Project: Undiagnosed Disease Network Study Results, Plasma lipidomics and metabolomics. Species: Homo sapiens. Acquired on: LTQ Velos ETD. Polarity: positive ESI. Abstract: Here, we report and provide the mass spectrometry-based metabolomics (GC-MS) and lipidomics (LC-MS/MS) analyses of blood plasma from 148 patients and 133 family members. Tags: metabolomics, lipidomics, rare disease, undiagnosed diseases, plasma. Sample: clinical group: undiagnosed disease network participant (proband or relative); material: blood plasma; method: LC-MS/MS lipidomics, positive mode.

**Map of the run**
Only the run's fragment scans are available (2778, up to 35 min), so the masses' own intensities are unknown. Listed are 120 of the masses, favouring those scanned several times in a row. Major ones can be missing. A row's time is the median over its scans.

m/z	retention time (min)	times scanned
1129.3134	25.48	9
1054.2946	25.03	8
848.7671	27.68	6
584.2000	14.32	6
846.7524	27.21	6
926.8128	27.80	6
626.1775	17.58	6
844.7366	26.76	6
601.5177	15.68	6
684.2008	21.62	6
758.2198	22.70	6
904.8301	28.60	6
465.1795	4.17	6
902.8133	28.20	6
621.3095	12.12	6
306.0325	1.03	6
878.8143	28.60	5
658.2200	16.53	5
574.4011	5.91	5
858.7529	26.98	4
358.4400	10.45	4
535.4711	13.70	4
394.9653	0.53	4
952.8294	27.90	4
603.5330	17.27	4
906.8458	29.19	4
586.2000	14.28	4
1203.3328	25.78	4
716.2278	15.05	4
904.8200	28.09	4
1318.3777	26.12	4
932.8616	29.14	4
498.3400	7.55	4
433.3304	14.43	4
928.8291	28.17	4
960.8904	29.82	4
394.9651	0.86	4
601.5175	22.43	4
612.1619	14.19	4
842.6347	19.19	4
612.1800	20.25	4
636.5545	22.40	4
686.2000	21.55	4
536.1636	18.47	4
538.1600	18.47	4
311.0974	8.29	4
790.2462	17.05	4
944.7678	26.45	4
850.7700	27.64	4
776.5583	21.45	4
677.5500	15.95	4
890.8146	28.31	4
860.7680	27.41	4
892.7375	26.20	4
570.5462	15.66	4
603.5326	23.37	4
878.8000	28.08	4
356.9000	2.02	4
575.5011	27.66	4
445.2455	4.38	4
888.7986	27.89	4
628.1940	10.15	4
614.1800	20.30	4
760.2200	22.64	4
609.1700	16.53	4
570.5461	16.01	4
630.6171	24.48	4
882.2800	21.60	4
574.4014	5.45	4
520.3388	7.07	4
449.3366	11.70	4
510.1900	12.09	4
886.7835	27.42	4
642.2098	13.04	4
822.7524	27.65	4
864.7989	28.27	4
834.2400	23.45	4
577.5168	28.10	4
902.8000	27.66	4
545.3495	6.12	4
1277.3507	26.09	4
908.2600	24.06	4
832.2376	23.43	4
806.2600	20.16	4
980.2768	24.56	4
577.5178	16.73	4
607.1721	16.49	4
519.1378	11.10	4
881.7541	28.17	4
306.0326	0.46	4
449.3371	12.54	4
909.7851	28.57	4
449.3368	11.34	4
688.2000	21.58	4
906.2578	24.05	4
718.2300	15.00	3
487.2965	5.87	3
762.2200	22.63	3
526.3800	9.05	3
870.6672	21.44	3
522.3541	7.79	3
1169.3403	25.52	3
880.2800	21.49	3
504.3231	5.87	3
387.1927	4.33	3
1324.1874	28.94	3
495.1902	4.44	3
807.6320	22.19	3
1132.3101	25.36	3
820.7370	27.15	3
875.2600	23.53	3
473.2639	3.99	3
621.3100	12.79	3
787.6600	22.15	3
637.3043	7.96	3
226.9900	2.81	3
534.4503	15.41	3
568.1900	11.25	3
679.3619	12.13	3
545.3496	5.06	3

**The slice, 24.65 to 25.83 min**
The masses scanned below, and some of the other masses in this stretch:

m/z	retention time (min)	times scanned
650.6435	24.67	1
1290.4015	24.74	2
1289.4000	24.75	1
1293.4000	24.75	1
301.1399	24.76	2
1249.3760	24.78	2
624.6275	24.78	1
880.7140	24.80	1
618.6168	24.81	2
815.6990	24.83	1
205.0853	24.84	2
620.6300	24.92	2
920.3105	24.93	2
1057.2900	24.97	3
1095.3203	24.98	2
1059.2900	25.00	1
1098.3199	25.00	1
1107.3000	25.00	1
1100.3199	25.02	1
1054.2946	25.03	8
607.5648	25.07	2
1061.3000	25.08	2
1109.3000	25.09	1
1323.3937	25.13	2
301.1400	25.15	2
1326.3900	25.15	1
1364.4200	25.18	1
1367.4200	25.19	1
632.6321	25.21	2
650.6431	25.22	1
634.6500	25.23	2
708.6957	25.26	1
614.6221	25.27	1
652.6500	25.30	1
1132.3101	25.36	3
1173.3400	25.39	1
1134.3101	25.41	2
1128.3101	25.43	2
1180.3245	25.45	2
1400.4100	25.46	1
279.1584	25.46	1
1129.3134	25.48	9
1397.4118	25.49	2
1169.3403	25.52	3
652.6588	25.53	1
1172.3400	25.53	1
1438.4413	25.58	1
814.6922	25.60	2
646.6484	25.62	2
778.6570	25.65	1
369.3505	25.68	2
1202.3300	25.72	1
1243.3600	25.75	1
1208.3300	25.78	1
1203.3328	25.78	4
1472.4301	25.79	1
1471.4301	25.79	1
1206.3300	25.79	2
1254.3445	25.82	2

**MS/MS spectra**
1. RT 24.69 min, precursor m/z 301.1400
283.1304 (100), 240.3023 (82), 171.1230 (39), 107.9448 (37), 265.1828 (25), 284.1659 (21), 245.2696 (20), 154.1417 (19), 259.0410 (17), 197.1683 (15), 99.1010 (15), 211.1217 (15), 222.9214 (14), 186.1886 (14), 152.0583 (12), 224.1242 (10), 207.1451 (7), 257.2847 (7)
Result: Composition C16H22NaO4+; not identified further. Another ion of the same compound would help confirm this.

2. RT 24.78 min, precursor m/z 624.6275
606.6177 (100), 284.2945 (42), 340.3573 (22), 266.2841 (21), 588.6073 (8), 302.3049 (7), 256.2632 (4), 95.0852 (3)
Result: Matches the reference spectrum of Cer 40:0;O2: C40H81NO3, ion [M+H]+. Belongs to ceramide.
Peak assignments:
95.0852 = C7H11+
256.2632 = C16H34NO+
266.2841 = C18H36N+
284.2945 = C18H38NO+
302.3049 = C18H40NO2+
340.3573 = C22H46NO+
588.6073 = C40H78NO+ (loss of 2 H2O)
606.6177 = C40H80NO2+ (loss of H2O)

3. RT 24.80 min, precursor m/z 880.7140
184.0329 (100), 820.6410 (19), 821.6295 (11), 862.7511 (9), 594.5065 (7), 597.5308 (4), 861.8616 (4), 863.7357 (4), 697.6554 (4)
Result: Tentative composition C52H99NO7P+. This scan alone may not settle the call.

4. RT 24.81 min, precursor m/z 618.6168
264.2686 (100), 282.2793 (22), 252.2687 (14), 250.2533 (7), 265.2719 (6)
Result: Lipid: Cer 18:1;O2/23:0 (C41H81NO3, [M+H-H2O]+). Double-bond positions are not determined.
Peak assignments:
250.2533 = C17H32N+
252.2687 = C17H34N+
264.2686 = C18H34N+
282.2793 = C18H36NO+

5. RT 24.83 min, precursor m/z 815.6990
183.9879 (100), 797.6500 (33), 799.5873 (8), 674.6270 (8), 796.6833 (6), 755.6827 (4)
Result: Tentative composition C47H96N2O6P+. This scan alone may not settle the call.

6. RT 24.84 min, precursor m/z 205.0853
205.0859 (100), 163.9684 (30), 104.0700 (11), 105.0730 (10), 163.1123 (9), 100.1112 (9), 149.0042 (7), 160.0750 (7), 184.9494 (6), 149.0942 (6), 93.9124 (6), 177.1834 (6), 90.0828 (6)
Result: Composition C12H13O3+; not identified further. This scan alone may not settle the call.

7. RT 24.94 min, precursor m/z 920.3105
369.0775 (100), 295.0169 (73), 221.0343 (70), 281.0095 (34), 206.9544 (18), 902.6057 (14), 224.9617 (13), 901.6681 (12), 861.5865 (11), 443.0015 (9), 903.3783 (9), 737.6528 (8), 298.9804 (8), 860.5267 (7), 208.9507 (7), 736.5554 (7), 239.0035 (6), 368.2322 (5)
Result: Likely siloxane background ion. This scan alone may not settle the call.

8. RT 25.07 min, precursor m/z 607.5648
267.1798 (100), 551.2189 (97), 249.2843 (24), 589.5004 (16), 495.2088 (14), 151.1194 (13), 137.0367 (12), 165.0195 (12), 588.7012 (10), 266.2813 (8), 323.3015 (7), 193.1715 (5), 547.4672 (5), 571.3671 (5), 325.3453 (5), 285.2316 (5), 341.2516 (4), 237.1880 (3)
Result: Composition C39H75O4+; not identified further. This scan alone may not settle the call. Much of the strong signal is not assigned to this ion.

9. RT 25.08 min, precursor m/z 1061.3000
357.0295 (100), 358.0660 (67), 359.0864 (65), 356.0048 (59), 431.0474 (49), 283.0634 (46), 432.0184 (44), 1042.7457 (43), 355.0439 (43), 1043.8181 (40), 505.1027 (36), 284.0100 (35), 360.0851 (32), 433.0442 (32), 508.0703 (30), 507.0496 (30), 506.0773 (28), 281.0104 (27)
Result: Likely siloxane background ion. This scan alone may not settle the call.

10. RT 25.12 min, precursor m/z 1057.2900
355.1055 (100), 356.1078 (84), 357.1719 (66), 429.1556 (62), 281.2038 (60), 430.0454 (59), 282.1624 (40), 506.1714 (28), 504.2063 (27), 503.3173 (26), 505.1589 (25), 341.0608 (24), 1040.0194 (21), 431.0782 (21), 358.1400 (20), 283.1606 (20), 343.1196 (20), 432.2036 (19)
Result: Likely siloxane background ion. This scan alone may not settle the call.

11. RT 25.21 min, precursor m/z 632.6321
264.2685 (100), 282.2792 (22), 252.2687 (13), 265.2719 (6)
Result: Composition C42H82NO2+; not identified further. Likely class: Sphingolipids.
Peak assignments:
252.2687 = C17H34N+
264.2685 = C18H34N+
282.2792 = C18H36NO+

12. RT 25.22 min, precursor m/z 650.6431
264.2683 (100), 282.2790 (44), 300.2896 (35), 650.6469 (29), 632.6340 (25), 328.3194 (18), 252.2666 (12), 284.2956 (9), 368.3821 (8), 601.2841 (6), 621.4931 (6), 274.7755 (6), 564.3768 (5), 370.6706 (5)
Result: The fragments point to ceramide: Cer 18:1;O2/24:0, C42H83NO3, [M+H]+.
Peak assignments:
264.2683 = C18H34N+
282.2790 = C18H36NO+
284.2956 = C18H38NO+
300.2896 = C18H38NO2+
328.3194 = C20H42NO2+
632.6340 = C42H82NO2+ (loss of H2O)
650.6469 = precursor

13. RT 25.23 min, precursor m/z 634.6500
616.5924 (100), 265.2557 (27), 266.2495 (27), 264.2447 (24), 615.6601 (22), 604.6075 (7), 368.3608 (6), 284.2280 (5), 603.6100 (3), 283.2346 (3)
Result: Tentative composition C42H84NO2+. This scan alone may not settle the call. Much of the strong signal is not assigned to this ion.

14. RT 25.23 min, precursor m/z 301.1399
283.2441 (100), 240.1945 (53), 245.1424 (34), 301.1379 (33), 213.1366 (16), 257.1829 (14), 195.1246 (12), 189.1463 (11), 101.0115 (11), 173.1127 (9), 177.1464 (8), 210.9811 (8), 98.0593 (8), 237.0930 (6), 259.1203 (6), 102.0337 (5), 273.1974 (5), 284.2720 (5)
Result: Composition C16H22NaO4+; not identified further. Another ion of the same compound would help confirm this. Much of the strong signal is not assigned to this ion.

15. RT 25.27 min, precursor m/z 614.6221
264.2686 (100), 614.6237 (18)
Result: Probably Cer 42:1;O2, C42H83NO3, as [M+H-2H2O]+.
Peak assignments:
264.2686 = C18H34N+
614.6237 = precursor

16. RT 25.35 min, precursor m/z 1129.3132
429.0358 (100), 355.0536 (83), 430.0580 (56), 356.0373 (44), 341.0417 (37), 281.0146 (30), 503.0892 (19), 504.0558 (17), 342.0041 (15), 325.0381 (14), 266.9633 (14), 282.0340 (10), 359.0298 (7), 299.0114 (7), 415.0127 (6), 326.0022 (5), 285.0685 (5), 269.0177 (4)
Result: Likely siloxane background ion. This scan alone may not settle the call.

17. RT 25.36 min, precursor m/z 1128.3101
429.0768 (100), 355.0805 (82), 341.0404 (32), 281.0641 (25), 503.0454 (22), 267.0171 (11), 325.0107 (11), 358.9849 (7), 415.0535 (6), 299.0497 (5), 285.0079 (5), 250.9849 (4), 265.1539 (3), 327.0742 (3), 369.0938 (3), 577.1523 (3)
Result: Likely siloxane background ion. This scan alone may not settle the call.

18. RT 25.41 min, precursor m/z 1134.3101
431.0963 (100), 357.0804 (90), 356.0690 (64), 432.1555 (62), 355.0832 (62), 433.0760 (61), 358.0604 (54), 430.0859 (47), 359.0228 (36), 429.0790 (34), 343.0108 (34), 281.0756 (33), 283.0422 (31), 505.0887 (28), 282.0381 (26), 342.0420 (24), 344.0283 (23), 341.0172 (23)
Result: Likely siloxane background ion. This scan alone may not settle the call.

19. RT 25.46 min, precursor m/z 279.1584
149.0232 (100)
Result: C16H23O4+; most likely C16H22O4 as [M+H]+. No structure assigned. Likely class: Benzene and substituted derivatives.
Candidates for C16H22O4 [M+H]+, with the chance of each:
Dibutyl phthalate, CCCCOC(=O)c1ccccc1C(=O)OCCCC 29%
Octyl hydrogen phthalate, CCCCCCCCOC(=O)c1ccccc1C(=O)O 7%
Diisobutyl phthalate, CC(C)COC(=O)c1ccccc1C(=O)OCC(C)C 7%
not listed 57%
Peak assignments:
149.0232 = C8H5O3+ (loss of C8H18O)

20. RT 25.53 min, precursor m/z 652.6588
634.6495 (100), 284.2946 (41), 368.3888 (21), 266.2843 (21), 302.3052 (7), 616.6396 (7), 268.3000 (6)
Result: C42H85NO3, seen as [M+H]+: Cer 42:0;O2. Belongs to ceramide.
Peak assignments:
266.2843 = C18H36N+
268.3000 = C18H38N+
284.2946 = C18H38NO+
302.3052 = C18H40NO2+
368.3888 = C24H50NO+
616.6396 = C42H82NO+ (loss of 2 H2O)
634.6495 = C42H84NO2+ (loss of H2O)

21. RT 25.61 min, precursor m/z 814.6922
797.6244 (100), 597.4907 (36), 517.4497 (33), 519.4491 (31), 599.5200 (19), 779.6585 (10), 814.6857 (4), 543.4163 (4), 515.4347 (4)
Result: Composition C51H92NO6+; not identified further. This scan alone may not settle the call.

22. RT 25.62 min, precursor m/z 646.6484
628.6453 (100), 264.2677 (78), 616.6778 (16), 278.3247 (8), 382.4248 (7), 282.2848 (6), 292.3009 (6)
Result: ceramide; Cer 18:1;O2/25:0; C43H85NO3; [M+H-H2O]+. Double-bond positions are not determined.
Peak assignments:
264.2677 = C18H34N+
292.3009 = C20H38N+

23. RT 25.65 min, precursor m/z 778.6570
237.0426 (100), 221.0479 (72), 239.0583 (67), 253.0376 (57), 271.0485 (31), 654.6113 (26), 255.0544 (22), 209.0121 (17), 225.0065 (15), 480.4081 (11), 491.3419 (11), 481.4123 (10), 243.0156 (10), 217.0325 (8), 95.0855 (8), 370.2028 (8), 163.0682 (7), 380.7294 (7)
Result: Small ions: 95.0855 C7H11+.

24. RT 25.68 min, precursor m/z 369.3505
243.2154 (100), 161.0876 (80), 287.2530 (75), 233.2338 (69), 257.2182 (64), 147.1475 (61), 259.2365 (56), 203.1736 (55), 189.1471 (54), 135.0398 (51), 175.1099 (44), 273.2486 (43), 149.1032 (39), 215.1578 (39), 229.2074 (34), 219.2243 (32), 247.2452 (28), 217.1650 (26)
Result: Composition C27H45+; not identified further. This scan alone may not settle the call. Much of the strong signal is not assigned to this ion.

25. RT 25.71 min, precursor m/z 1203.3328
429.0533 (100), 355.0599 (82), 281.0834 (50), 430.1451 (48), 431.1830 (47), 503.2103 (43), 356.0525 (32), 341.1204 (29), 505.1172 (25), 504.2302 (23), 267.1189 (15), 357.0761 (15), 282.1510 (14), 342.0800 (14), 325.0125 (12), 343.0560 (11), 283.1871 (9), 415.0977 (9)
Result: Likely siloxane background ion. This scan alone may not settle the call.

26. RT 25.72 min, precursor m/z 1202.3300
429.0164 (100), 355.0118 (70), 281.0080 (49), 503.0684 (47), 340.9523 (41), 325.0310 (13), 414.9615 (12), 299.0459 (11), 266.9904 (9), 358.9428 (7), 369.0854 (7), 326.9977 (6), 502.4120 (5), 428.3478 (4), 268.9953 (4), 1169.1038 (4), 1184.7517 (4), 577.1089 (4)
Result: Likely siloxane background ion. This scan alone may not settle the call.

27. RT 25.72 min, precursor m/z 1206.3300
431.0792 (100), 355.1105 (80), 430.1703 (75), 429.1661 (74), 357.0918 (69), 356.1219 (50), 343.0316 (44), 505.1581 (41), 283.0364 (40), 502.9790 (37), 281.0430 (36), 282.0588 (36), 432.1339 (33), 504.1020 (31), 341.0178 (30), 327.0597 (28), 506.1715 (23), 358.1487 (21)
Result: Likely siloxane background ion. This scan alone may not settle the call.

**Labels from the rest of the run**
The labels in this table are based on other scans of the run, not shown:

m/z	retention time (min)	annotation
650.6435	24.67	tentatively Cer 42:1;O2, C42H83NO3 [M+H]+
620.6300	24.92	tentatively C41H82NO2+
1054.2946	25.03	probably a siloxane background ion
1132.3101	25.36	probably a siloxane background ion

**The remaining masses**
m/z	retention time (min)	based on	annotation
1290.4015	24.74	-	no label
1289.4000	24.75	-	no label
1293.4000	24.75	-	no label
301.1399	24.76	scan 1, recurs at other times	probably C16H22NaO4+ (perhaps background, or a peak's tail)
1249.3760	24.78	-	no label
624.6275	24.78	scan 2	putatively Cer 40:0;O2, C40H81NO3 [M+H]+
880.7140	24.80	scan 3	tentatively C52H99NO7P+
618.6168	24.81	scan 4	Cer 18:1;O2/23:0, C41H81NO3 [M+H-H2O]+
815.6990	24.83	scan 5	tentatively C47H96N2O6P+
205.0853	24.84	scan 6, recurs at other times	probably C12H13O3+ (perhaps background, or a peak's tail)
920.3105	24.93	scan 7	probably a siloxane background ion
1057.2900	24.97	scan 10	probably a siloxane background ion
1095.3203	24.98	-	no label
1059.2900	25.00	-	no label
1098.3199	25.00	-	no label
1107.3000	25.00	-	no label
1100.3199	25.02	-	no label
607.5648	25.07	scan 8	probably C39H75O4+ (the spectrum may be mixed)
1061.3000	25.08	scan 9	probably a siloxane background ion
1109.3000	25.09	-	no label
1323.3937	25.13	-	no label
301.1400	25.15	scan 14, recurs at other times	probably C16H22NaO4+ (the spectrum may be mixed) (perhaps background, or a peak's tail)
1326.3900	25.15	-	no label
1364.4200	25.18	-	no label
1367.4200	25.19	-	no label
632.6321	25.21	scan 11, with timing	probably [M+H-H2O]+ of the molecule that gives 650.6431 (Cer 18:1;O2/24:0)
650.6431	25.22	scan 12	Cer 18:1;O2/24:0, C42H83NO3 [M+H]+
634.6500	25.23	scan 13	tentatively C42H84NO2+ (the spectrum may be mixed)
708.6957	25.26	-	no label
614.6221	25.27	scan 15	likely Cer 42:1;O2, C42H83NO3 [M+H-2H2O]+
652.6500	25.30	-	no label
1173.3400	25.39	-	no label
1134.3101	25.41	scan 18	probably a siloxane background ion
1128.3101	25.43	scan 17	probably a siloxane background ion
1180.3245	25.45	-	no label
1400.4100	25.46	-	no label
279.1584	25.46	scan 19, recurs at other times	probably C16H22O4 [M+H]+ (perhaps background, or a peak's tail)
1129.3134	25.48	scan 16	probably a siloxane background ion
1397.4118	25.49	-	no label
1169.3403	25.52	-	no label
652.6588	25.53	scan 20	putatively Cer 42:0;O2, C42H85NO3 [M+H]+
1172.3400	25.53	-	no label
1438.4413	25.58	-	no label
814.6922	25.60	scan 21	probably C51H92NO6+
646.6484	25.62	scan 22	Cer 18:1;O2/25:0, C43H85NO3 [M+H-H2O]+
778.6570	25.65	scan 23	no label
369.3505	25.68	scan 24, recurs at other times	probably C27H45+ (the spectrum may be mixed) (perhaps background, or a peak's tail)
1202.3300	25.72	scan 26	probably a siloxane background ion
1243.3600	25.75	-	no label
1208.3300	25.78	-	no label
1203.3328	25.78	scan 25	probably a siloxane background ion
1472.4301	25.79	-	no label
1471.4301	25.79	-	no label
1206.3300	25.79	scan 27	probably a siloxane background ion
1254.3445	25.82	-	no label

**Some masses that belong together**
- At 25.22 min, 2 masses probably come from one molecule, Cer 18:1;O2/24:0 (C42H83NO3): 650.6431 [M+H]+ and 632.6321 [M+H-H2O]+.